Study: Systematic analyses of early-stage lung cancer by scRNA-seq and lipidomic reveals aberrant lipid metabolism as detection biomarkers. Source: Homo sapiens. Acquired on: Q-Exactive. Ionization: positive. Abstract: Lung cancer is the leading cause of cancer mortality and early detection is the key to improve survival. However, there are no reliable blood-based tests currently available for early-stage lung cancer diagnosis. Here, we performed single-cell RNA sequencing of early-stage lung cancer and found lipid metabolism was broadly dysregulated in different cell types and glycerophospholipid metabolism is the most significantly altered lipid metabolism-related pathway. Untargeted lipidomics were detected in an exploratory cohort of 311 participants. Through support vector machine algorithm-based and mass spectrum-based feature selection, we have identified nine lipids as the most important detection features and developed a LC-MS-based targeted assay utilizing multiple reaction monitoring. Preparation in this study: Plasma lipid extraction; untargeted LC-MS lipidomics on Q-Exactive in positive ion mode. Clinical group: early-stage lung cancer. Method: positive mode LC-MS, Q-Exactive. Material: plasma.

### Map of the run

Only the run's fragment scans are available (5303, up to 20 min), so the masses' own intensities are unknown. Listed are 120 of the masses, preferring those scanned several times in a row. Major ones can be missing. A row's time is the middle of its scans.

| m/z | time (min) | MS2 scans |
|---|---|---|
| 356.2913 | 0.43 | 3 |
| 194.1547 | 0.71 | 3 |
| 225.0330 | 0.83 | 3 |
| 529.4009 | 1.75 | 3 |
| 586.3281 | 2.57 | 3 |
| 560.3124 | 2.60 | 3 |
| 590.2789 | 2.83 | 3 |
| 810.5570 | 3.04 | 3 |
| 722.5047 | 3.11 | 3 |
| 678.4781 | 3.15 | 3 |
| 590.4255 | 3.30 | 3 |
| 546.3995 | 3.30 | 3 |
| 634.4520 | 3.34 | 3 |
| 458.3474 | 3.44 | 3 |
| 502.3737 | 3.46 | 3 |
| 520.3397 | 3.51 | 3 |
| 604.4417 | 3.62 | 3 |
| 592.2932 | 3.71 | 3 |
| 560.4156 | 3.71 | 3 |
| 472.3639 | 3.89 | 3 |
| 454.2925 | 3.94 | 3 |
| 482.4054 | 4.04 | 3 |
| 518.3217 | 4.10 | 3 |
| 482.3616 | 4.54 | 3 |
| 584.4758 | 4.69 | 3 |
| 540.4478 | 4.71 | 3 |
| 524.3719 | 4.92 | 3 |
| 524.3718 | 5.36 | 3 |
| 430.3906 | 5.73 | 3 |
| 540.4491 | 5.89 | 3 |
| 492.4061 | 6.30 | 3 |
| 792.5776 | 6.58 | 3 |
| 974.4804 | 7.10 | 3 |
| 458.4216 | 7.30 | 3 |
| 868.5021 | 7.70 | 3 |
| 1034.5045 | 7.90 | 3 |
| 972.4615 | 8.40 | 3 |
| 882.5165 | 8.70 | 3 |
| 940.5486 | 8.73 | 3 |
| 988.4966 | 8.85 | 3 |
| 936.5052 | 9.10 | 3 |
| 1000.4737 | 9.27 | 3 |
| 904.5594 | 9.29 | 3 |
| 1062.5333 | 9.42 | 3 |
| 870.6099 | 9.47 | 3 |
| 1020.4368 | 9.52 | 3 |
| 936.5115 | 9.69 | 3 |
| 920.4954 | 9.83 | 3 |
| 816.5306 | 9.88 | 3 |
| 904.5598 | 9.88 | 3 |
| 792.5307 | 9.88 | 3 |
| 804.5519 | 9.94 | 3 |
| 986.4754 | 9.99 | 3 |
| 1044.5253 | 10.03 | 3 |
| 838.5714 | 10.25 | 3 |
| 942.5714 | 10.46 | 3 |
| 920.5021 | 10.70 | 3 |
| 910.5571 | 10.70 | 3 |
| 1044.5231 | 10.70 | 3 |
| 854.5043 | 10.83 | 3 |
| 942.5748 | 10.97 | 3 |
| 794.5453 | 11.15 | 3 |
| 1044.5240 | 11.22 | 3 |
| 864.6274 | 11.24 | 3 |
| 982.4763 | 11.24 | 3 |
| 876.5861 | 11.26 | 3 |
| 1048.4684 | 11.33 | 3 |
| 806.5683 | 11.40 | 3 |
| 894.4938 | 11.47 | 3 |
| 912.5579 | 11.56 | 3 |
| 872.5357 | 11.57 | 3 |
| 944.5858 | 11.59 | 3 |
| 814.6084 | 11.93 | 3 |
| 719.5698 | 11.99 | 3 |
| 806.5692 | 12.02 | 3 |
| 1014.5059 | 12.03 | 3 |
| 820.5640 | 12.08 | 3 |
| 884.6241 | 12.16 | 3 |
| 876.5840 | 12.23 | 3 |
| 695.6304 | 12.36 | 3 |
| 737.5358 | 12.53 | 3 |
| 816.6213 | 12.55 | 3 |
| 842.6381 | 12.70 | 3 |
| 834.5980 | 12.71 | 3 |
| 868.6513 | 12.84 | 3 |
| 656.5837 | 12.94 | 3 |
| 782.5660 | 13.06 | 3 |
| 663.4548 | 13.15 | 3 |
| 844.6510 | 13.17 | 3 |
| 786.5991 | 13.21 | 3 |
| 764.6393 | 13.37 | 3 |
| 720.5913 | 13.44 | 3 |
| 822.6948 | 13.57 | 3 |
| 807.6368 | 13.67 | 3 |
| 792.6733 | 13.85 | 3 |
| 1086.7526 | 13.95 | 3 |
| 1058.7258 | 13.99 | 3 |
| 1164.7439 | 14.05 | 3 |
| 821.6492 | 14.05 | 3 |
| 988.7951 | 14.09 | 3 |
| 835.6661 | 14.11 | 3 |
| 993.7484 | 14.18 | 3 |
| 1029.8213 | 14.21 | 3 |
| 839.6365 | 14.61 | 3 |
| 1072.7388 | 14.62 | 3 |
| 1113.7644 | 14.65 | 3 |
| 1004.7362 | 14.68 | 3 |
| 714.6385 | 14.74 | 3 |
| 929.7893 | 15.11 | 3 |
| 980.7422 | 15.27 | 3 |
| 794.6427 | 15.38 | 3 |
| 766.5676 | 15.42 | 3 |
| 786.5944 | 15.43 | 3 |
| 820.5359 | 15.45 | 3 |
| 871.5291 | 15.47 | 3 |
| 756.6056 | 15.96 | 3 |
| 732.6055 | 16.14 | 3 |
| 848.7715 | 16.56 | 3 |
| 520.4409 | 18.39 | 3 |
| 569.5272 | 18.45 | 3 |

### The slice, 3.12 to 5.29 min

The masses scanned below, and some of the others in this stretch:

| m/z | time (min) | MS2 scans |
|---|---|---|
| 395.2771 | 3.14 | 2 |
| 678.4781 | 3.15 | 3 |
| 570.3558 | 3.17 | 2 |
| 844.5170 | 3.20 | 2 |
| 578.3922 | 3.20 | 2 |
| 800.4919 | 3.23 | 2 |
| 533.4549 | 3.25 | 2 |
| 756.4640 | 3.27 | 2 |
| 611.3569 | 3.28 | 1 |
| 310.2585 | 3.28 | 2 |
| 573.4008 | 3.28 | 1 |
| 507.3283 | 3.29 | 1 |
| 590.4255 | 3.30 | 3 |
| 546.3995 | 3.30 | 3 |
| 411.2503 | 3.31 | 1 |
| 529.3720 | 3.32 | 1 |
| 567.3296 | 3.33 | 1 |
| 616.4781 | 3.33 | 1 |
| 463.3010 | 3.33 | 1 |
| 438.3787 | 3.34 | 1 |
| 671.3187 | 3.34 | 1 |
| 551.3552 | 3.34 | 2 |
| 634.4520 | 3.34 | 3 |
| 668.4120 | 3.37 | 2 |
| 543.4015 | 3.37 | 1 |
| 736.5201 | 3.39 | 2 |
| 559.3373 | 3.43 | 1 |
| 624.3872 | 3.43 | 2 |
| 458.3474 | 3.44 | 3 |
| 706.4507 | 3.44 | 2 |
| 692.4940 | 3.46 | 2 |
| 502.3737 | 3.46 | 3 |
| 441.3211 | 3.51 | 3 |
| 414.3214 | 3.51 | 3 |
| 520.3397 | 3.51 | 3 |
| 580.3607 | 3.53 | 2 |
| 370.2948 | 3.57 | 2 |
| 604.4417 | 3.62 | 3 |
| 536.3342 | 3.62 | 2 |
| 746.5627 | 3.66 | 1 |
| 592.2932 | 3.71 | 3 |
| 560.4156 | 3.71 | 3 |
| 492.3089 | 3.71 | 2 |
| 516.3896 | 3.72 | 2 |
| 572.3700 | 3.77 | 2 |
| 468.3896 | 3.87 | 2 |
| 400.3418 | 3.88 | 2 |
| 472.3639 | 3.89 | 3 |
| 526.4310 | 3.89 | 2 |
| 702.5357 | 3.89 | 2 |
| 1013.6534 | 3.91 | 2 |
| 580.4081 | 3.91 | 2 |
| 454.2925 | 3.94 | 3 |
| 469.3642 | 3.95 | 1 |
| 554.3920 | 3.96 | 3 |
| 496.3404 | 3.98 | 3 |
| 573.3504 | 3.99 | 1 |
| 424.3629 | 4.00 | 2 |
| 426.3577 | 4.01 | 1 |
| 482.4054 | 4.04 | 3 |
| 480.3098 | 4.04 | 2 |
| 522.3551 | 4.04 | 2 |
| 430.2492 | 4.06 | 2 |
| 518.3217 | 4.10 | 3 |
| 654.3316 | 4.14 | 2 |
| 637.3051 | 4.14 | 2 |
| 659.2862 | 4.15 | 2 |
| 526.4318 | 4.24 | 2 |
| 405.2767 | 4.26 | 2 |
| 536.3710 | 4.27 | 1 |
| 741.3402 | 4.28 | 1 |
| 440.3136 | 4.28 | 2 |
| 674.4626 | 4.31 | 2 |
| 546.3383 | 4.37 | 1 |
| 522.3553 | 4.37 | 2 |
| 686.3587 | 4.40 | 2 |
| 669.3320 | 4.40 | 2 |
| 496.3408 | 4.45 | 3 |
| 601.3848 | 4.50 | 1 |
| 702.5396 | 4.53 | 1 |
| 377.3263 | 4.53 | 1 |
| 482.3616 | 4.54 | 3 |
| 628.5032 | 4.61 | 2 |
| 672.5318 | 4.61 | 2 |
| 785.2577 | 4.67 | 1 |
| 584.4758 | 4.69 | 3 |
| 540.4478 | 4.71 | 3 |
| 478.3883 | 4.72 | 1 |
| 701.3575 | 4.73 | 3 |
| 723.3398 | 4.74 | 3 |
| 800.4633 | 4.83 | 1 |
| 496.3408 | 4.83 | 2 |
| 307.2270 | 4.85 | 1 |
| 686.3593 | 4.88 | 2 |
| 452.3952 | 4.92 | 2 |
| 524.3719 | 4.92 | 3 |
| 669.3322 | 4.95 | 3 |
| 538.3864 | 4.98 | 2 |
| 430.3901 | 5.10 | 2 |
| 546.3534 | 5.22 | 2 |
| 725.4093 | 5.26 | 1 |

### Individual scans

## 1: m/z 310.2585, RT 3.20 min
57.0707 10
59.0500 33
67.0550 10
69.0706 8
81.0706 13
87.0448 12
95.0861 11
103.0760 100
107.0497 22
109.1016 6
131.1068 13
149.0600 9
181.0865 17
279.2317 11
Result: Ion formula probably C15H36NO5+.
Annotated peaks:
  m/z 57.0707 C4H9+
  m/z 59.0500 C3H7O+
  m/z 67.0550 C5H7+
  m/z 69.0706 C5H9+
  m/z 81.0706 C6H9+
  m/z 87.0448 C4H7O2+
  m/z 95.0861 C7H11+
  m/z 103.0760 C5H11O2+
  m/z 107.0497 C7H7O+
  m/z 109.1016 C8H13+
  m/z 131.1068 C7H15O2+

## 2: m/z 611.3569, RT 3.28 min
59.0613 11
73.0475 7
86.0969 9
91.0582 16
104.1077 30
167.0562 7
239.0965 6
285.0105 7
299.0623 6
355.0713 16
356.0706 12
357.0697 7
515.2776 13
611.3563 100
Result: Fragments with one fitting formula: 104.1077 C5H14NO+, 86.0969 C5H12N+, 59.0613 C2H7N2+. Often a marker: 104.1077 (choline), 86.0969 (leucine or isoleucine immonium); isomers are possible. No confident formula. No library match.

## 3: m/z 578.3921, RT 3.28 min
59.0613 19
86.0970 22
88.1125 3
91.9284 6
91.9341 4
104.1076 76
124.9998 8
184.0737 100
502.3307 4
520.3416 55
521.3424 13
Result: Fragments with one fitting formula: 104.1076 C5H14NO+, 86.0970 C5H12N+, 59.0613 C2H7N2+. Often a marker: 104.1076 (choline); isomers are possible. No confident formula. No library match.

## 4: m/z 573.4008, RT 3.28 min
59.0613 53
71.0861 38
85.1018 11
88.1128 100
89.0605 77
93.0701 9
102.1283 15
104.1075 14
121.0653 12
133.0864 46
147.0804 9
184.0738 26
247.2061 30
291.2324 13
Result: Ion formula probably C31H57O9+.
Annotated peaks:
  m/z 71.0861 C5H11+
  m/z 85.1018 C6H13+
  m/z 93.0701 C7H9+
  m/z 121.0653 C8H9O+
  m/z 147.0804 C10H11O+
  m/z 247.2061 C17H27O+
  m/z 291.2324 C19H31O2+

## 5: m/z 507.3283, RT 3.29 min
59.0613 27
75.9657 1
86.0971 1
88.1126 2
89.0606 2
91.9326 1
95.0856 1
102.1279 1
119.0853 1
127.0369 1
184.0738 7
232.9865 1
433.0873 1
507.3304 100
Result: Ion formula C27H48NaO7+; adduct and structure open. This ion alone may not settle the call.

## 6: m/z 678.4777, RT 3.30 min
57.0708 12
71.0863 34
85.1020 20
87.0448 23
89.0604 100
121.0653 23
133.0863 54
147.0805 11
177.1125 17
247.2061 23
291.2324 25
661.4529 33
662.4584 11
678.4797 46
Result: Ion C35H68NO11+, likely [M+NH4]+ of C35H64O11; structure open. Class: Phenol ethers.
Annotated peaks:
  m/z 57.0708 C4H9+
  m/z 71.0863 C5H11+
  m/z 85.1020 C6H13+
  m/z 87.0448 C4H7O2+
  m/z 89.0604 C4H9O2+
  m/z 121.0653 C8H9O+
  m/z 133.0863 C6H13O3+
  m/z 147.0805 C10H11O+
  m/z 177.1125 C8H17O4+
  m/z 247.2061 C17H27O+
  m/z 291.2324 C19H31O2+
  m/z 661.4529 C35H65O11+ (loss of NH3)
  m/z 678.4797 precursor
Candidates for C35H64O11 [M+NH4]+, with the chance of each:
  CCCCCCCCCc1ccc(OCCOCCOCCOCCOCCOCCOCCOCCOCCOCCO)cc1: 29%
  CCCCCCC(C)(C)c1ccc(OCCOCCOCCOCCOCCOCCOCCOCCOCCOCCO)cc1: 14%
  CC(C)C(C)CC(C)(C)c1ccc(OCCOCCOCCOCCOCCOCCOCCOCCOCCOCCO)cc1: 6%
  CC(C)CCCCCCc1ccc(OCCOCCOCCOCCOCCOCCOCCOCCOCCOCCO)cc1: 3%
  not listed: 48%

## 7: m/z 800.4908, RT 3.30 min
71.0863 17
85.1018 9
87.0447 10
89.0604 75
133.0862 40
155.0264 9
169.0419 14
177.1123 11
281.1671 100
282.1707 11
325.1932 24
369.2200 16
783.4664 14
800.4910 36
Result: Neutral losses: NH3 to 783.4664. Fragments with one fitting formula: 89.0604 C4H9O2+, 87.0447 C4H7O2+, 85.1018 C6H13+, 71.0863 C5H11+. Often a marker: 89.0604 (polyethylene glycol unit); isomers are possible. No confident formula. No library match.

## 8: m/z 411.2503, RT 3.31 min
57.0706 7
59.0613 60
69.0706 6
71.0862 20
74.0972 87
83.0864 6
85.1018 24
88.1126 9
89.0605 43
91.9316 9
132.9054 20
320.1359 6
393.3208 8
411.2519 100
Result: Ion formula C21H40KO5+; adduct and structure open. This ion alone may not settle the call.

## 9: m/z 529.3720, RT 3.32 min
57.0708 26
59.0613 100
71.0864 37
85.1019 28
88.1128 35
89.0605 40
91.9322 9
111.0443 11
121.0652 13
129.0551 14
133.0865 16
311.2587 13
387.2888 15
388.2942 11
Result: Ion formula probably C29H53O8+.
Annotated peaks:
  m/z 57.0708 C4H9+
  m/z 71.0864 C5H11+
  m/z 85.1019 C6H13+
  m/z 111.0443 C6H7O2+
  m/z 121.0652 C8H9O+
  m/z 129.0551 C6H9O3+
  m/z 311.2587 C19H35O3+

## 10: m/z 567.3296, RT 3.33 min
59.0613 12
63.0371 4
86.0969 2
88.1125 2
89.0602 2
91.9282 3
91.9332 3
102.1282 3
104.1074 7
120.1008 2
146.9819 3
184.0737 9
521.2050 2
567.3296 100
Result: Fragments with one fitting formula: 104.1074 C5H14NO+, 102.1282 C6H16N+, 89.0602 C4H9O2+, 88.1125 C5H14N+, 86.0969 C5H12N+, 59.0613 C2H7N2+. Often a marker: 104.1074 (choline), 89.0602 (polyethylene glycol unit); isomers are possible. No confident formula. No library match.

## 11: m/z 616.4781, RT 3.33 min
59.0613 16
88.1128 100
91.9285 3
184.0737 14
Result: Fragments with one fitting formula: 88.1128 C5H14N+, 59.0613 C2H7N2+. No confident formula. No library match.

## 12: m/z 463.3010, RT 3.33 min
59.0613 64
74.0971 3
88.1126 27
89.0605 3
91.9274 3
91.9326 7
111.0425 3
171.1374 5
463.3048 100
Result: Ion formula C25H44NaO6+; adduct and structure open. This ion alone may not settle the call.

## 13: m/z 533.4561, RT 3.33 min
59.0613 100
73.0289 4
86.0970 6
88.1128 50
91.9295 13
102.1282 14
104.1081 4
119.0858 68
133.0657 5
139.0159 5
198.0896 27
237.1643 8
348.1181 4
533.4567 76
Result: Ion formula probably C32H62NaO4+. This ion alone may not settle the call. Much of the strong signal is not assigned to this ion.

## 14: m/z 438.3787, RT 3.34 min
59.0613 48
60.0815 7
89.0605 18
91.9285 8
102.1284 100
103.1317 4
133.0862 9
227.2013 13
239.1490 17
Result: Ion formula probably C23H52NO6+. Class: Organooxygen compounds.
Annotated peaks:
  m/z 227.2013 C14H27O2+
  m/z 239.1490 C10H23O6+

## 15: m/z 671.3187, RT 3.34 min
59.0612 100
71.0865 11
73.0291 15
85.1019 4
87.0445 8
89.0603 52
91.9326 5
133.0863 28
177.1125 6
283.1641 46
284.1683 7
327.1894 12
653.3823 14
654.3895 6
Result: Fragments with one fitting formula: 89.0603 C4H9O2+, 87.0445 C4H7O2+, 73.0291 C3H5O2+, 71.0865 C5H11+, 59.0612 C2H7N2+. Often a marker: 89.0603 (polyethylene glycol unit); isomers are possible. No confident formula. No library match.

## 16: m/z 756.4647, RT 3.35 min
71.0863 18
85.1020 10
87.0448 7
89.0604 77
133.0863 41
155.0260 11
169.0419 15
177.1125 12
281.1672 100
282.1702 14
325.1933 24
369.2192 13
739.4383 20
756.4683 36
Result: Neutral losses: NH3 to 739.4383. Fragments with one fitting formula: 89.0604 C4H9O2+, 87.0448 C4H7O2+, 85.1020 C6H13+, 71.0863 C5H11+. Often a marker: 89.0604 (polyethylene glycol unit); isomers are possible. Ranked ion formulas (unconfirmed): C36H71NO13P+, score 0.13. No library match.

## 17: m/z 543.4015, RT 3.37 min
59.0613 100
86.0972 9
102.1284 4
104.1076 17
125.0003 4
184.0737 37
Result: Fragments with one fitting formula: 104.1076 C5H14NO+, 86.0972 C5H12N+, 59.0613 C2H7N2+. Often a marker: 104.1076 (choline); isomers are possible. No confident formula. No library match.

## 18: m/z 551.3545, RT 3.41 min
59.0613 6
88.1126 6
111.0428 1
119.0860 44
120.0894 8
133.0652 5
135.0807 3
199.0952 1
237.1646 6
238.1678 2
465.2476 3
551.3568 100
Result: [M+Na]+ of C29H52O8; best candidate, uncertain: CCCCCCCCCc1ccc(OCCOCCOCCOCCOCCOCCOCCO)cc1. This ion alone may not settle the call.
Annotated peaks:
  m/z 119.0860 C9H11+
  m/z 133.0652 C9H9O+
  m/z 135.0807 C9H11O+
  m/z 237.1646 C18H21+
  m/z 465.2476 C23H38NaO8+ (loss of C6H14)
  m/z 551.3568 precursor

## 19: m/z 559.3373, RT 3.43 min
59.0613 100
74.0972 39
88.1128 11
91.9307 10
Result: Fragments with one fitting formula: 88.1128 C5H14N+, 74.0972 C4H12N+, 59.0613 C2H7N2+. Ranked ion formulas (unconfirmed): C31H47N2O7+, score 0.12. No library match.

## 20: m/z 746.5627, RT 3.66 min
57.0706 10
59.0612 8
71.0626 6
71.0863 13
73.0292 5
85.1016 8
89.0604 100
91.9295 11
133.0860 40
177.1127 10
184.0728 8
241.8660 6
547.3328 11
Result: Ion C37H80NO13+, likely [M+NH4]+ of C37H76O13; structure open. Class: Organooxygen compounds.
Annotated peaks:
  m/z 57.0706 C4H9+
  m/z 71.0863 C5H11+
  m/z 73.0292 C3H5O2+
  m/z 85.1016 C6H13+
  m/z 89.0604 C4H9O2+
  m/z 133.0860 C6H13O3+
  m/z 177.1127 C8H17O4+
  m/z 547.3328 C24H51O13+
Candidates for C37H76O13 [M+NH4]+, with the chance of each:
  CCCCCCCCCCCCCOCCOCCOCCOCCOCCOCCOCCOCCOCCOCCOCCOCCO: 46%
  CC(C)CCCCCCCCCCOCCOCCOCCOCCOCCOCCOCCOCCOCCOCCOCCOCCO: 4%
  not listed: 50%

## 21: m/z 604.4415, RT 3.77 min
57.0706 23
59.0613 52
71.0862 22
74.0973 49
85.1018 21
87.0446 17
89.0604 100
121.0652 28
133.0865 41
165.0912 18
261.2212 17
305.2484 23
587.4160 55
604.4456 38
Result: Ion formula probably C32H62NO9+.
Annotated peaks:
  m/z 57.0706 C4H9+
  m/z 71.0862 C5H11+
  m/z 85.1018 C6H13+
  m/z 87.0446 C4H7O2+
  m/z 121.0652 C8H9O+
  m/z 165.0912 C10H13O2+
  m/z 261.2212 C18H29O+
  m/z 305.2484 C20H33O2+
  m/z 587.4160 C32H59O9+ (loss of NH3)
  m/z 604.4456 precursor

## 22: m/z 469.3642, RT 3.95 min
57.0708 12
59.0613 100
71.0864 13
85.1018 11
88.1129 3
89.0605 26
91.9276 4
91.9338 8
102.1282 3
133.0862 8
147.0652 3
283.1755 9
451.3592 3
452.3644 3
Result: Ion formula C26H49N2O5+; adduct and structure open. This ion alone may not settle the call.
Annotated peaks:
  m/z 57.0708 C4H9+
  m/z 59.0613 C2H7N2+
  m/z 71.0864 C5H11+
  m/z 85.1018 C6H13+

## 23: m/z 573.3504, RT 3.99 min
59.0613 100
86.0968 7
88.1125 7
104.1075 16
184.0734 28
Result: Fragments with one fitting formula: 104.1075 C5H14NO+, 88.1125 C5H14N+, 86.0968 C5H12N+, 59.0613 C2H7N2+. Often a marker: 104.1075 (choline); isomers are possible. No confident formula. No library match.

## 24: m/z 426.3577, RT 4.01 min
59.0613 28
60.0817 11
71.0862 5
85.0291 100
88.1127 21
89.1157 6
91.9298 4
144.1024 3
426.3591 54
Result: [M+H]+ of CAR 18:1, C25H47NO4 (rule-based lipid annotation).
Annotated peaks:
  m/z 60.0817 C3H10N+
  m/z 71.0862 C5H11+
  m/z 85.0291 C4H5O2+
  m/z 88.1127 C5H14N+
  m/z 426.3591 precursor

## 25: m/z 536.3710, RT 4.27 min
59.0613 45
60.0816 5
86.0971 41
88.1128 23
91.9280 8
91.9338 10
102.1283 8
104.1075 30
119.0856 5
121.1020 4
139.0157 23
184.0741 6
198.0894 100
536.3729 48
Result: Ion formula C27H55NO7P+; adduct and structure open. Class: Glycerophospholipids.
Annotated peaks:
  m/z 60.0816 C3H10N+
  m/z 86.0971 C5H12N+
  m/z 88.1128 C5H14N+
  m/z 102.1283 C6H16N+
  m/z 104.1075 C5H14NO+
  m/z 119.0856 C9H11+
  m/z 121.1020 C9H13+
  m/z 139.0157 C3H8O4P+
  m/z 198.0894 C6H17NO4P+
  m/z 536.3729 precursor

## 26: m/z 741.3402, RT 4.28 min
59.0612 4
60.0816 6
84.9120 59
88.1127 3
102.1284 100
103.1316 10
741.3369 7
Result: Fragments with one fitting formula: 102.1284 C6H16N+, 60.0816 C3H10N+. No confident formula. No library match.

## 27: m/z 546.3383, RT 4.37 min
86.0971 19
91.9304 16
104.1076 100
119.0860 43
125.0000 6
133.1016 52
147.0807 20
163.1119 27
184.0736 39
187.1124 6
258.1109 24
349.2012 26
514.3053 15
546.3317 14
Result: Fragments with one fitting formula: 133.1016 C10H13+, 119.0860 C9H11+, 104.1076 C5H14NO+, 86.0971 C5H12N+. Often a marker: 104.1076 (choline); isomers are possible. No confident formula. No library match.

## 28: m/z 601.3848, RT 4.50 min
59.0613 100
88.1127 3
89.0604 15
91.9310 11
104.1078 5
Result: Fragments with one fitting formula: 104.1078 C5H14NO+, 89.0604 C4H9O2+, 59.0613 C2H7N2+. Often a marker: 89.0604 (polyethylene glycol unit); isomers are possible. Ranked ion formulas (unconfirmed): C34H53N2O7+, score 0.14. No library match.

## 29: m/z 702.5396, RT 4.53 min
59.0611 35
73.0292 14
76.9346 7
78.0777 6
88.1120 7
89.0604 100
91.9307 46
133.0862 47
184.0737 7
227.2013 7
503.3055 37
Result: Fragments with one fitting formula: 89.0604 C4H9O2+, 88.1120 C5H14N+, 73.0292 C3H5O2+, 59.0611 C2H7N2+. Often a marker: 89.0604 (polyethylene glycol unit); isomers are possible. No confident formula. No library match.

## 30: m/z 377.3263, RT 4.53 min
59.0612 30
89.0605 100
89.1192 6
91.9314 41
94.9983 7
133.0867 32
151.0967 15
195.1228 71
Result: Ion C21H45O5+, likely [M+H]+ of C21H44O5; structure open. Class: Organooxygen compounds.
Annotated peaks:
  m/z 151.0967 C6H15O4+
  m/z 195.1228 C8H19O5+
Candidates for C21H44O5 [M+H]+, with the chance of each:
  2-[2-[2-(2-tridecoxyethoxy)ethoxy]ethoxy]ethanol, CCCCCCCCCCCCCOCCOCCOCCOCCO: 46%
  not listed: 54%

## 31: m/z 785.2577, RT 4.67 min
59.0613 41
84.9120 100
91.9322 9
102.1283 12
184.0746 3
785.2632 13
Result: Fragments with one fitting formula: 102.1283 C6H16N+, 59.0613 C2H7N2+. No confident formula. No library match.

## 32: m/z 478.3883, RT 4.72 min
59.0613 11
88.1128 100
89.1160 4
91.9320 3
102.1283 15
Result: Ion formula C29H52NO4+; adduct and structure open.
Annotated peaks:
  m/z 88.1128 C5H14N+
  m/z 102.1283 C6H16N+

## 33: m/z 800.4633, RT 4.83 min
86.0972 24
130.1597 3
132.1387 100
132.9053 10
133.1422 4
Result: Fragments with one fitting formula: 132.1387 C7H18NO+, 86.0972 C5H12N+. Often a marker: 86.0972 (leucine or isoleucine immonium); isomers are possible. No confident formula. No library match.

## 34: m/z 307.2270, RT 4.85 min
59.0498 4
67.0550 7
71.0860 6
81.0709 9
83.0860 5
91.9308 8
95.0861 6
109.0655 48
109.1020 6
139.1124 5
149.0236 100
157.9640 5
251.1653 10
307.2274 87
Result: Ion C19H31O3+, likely [M+H]+ of C19H30O3; structure open.

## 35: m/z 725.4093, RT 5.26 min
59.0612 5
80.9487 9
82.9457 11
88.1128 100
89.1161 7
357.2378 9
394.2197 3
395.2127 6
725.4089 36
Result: Ion formula C36H62NaO13+; adduct and structure open. This ion alone may not settle the call. Much of the strong signal is not assigned to this ion.

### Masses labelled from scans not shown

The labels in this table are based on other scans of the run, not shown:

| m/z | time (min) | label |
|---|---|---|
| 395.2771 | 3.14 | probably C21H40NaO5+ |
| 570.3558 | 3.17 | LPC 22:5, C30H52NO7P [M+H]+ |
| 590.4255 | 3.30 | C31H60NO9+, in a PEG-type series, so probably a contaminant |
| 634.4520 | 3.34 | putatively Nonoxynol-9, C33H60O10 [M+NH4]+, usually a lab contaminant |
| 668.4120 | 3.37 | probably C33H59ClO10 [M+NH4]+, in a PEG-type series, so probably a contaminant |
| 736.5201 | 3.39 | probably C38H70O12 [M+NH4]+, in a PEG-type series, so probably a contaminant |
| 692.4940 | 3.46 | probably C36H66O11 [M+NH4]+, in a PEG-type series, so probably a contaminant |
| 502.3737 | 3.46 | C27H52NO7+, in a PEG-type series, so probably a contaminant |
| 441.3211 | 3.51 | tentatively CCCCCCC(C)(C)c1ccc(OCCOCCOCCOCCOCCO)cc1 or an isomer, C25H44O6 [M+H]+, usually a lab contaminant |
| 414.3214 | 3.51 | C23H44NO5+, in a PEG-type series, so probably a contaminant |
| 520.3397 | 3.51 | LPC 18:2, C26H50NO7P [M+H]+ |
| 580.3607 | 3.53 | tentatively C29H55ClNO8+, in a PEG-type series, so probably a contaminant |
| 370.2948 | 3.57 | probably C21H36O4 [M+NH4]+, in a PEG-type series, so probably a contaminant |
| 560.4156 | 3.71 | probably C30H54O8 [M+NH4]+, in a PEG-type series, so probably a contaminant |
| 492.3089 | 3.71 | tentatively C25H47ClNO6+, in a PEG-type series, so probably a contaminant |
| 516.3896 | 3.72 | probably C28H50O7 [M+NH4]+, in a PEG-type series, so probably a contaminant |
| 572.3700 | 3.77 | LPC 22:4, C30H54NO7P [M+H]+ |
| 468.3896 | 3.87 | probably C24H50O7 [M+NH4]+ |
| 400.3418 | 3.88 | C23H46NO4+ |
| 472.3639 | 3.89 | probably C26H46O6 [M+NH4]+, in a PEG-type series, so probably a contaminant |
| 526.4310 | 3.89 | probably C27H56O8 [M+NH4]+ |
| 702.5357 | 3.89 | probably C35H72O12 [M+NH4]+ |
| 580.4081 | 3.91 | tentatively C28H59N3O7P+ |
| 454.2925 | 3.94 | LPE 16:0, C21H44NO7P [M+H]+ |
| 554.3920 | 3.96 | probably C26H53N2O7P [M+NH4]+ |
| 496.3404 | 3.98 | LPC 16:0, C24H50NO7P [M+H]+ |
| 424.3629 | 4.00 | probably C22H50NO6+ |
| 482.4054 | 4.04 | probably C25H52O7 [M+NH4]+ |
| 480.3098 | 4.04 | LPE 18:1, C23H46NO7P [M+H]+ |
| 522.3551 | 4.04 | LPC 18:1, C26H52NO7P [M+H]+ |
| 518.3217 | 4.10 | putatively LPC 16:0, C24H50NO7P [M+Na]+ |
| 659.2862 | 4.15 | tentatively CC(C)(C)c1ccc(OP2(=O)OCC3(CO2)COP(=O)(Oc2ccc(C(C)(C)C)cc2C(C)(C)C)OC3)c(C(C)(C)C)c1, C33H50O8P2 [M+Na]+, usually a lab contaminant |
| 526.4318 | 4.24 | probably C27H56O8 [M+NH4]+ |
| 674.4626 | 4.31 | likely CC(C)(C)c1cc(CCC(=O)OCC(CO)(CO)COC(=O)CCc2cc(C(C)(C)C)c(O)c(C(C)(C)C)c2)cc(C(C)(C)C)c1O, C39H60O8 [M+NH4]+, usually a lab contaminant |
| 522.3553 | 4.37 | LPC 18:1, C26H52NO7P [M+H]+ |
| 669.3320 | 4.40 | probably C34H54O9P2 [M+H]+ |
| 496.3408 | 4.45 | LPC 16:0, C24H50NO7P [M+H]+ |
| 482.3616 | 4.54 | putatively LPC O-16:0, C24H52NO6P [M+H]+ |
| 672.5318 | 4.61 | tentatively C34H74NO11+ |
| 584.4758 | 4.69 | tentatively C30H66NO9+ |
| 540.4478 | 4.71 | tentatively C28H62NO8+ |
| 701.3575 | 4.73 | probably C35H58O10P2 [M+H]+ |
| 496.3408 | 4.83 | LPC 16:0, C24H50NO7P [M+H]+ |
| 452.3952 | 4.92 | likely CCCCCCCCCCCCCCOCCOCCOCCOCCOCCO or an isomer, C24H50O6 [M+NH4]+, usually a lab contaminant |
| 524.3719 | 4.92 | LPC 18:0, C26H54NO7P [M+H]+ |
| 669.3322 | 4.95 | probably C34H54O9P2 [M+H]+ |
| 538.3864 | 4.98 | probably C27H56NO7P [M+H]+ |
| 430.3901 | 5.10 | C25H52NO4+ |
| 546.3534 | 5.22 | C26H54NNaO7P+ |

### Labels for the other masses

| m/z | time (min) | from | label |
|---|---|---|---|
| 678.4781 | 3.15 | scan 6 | probably C35H64O11 [M+NH4]+, in a PEG-type series, so probably a contaminant |
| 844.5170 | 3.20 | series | probably an ethoxylated polymer, in a series with steps of C2H4O |
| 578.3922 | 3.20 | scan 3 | unlabelled |
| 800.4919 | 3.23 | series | probably an ethoxylated polymer, in a series with steps of C2H4O |
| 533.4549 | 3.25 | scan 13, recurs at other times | tentatively C32H62NaO4+ (the spectrum may be mixed) (perhaps background, or a peak's tail) |
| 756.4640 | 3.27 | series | probably an ethoxylated polymer, in a series with steps of C2H4O |
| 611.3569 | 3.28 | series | probably an ethoxylated polymer, in a series with steps of C2H4O |
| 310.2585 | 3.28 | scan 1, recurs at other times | tentatively C15H36NO5+ (perhaps background, or a peak's tail) |
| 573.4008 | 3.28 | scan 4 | tentatively C31H57O9+ |
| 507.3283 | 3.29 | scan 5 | probably C27H48NaO7+ |
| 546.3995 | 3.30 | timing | probably [M+NH4]+ of the molecule that gives 551.3552 (tentatively CCCCCCCCCc1ccc(OCCOCCOCCOCCOCCOCCOCCO)cc1), usually a lab contaminant |
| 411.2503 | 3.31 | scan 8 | probably C21H40KO5+ |
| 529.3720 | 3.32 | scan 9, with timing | probably [M+H]+ of the molecule that gives 551.3552 (tentatively CCCCCCCCCc1ccc(OCCOCCOCCOCCOCCOCCOCCO)cc1), usually a lab contaminant |
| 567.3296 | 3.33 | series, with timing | probably [M+K]+ of the molecule that gives 551.3552 (tentatively CCCCCCCCCc1ccc(OCCOCCOCCOCCOCCOCCOCCO)cc1), usually a lab contaminant |
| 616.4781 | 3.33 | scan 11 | unlabelled |
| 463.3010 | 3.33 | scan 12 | probably C25H44NaO6+ |
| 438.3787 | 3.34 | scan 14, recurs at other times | tentatively C23H52NO6+ (perhaps background, or a peak's tail) |
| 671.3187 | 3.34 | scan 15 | unlabelled |
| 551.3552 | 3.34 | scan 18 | tentatively CCCCCCCCCc1ccc(OCCOCCOCCOCCOCCOCCOCCO)cc1, C29H52O8 [M+Na]+, usually a lab contaminant |
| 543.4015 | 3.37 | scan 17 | unlabelled |
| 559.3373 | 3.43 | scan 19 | unlabelled |
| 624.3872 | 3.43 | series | probably an ethoxylated polymer, in a series with steps of C2H4O |
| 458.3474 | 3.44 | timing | probably [M+NH4]+ of the molecule that gives 441.3211 (tentatively CCCCCCC(C)(C)c1ccc(OCCOCCOCCOCCOCCO)cc1 or an isomer), usually a lab contaminant |
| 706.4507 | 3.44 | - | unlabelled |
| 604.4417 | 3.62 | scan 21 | tentatively C32H62NO9+, in a PEG-type series, so probably a contaminant |
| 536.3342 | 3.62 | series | probably an ethoxylated polymer, in a series with steps of C2H4O |
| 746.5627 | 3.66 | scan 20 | probably C37H76O13 [M+NH4]+ |
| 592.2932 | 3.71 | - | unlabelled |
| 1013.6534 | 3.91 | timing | probably [2M+Na]+ of the molecule that gives 496.3404 (LPC 16:0) |
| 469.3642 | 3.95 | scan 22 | probably C26H49N2O5+ |
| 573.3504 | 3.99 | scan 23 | unlabelled |
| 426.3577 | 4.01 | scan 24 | CAR 18:1, C25H47NO4 [M+H]+ |
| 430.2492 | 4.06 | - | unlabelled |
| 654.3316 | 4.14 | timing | probably [M+NH4]+ of the molecule that gives 659.2862 (C33H50O8P2), usually a lab contaminant |
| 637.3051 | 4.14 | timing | probably [M+H]+ of the molecule that gives 659.2862 (C33H50O8P2), usually a lab contaminant |
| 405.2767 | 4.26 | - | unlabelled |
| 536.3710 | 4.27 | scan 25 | C27H55NO7P+ |
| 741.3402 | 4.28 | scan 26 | unlabelled |
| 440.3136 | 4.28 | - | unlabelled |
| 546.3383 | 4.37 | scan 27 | unlabelled |
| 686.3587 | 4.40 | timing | probably [M+NH4]+ of the molecule that gives 669.3320 (C34H54O9P2) |
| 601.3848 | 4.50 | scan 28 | unlabelled |
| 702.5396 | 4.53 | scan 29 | unlabelled |
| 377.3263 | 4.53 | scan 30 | probably C21H44O5 [M+H]+ |
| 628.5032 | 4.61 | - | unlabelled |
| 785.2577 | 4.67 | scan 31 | unlabelled |
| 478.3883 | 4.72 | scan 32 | C29H52NO4+ |
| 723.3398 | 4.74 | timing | probably [M+Na]+ of the molecule that gives 701.3575 (C35H58O10P2) |
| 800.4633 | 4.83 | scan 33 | unlabelled |
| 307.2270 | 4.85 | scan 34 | probably C19H30O3 [M+H]+ |
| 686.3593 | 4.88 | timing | probably [M+NH4]+ of the molecule that gives 669.3322 (C34H54O9P2) |
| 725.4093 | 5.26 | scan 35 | probably C36H62NaO13+ (the spectrum may be mixed) |

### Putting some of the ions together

- At 3.34 min, 4 masses probably come from one molecule, tentatively CCCCCCCCCc1ccc(OCCOCCOCCOCCOCCOCCOCCO)cc1 (C29H52O8), usually a lab contaminant: 551.3552 [M+Na]+, 529.3720 [M+H]+, 546.3995 [M+NH4]+ and 567.3296 [M+K]+.
- At 3.51 min, 2 masses probably come from one molecule, tentatively CCCCCCC(C)(C)c1ccc(OCCOCCOCCOCCOCCO)cc1 or an isomer (C25H44O6), usually a lab contaminant: 441.3211 [M+H]+ and 458.3474 [M+NH4]+.
- At 3.98 min, 2 masses probably come from one molecule, LPC 16:0 (C24H50NO7P): 496.3404 [M+H]+ and 1013.6534 [2M+Na]+.
- At 4.15 min, 3 masses probably come from one molecule, tentatively CC(C)(C)c1ccc(OP2(=O)OCC3(CO2)COP(=O)(Oc2ccc(C(C)(C)C)cc2C(C)(C)C)OC3)c(C(C)(C)C)c1 (C33H50O8P2), usually a lab contaminant: 659.2862 [M+Na]+, 637.3051 [M+H]+ and 654.3316 [M+NH4]+.
- At 4.40 min, 2 masses probably come from one molecule, C34H54O9P2: 669.3320 [M+H]+ and 686.3587 [M+NH4]+.
- At 4.73 min, 2 masses probably come from one molecule, C35H58O10P2: 701.3575 [M+H]+ and 723.3398 [M+Na]+.
- At 4.95 min, 2 masses probably come from one molecule, C34H54O9P2: 669.3322 [M+H]+ and 686.3593 [M+NH4]+.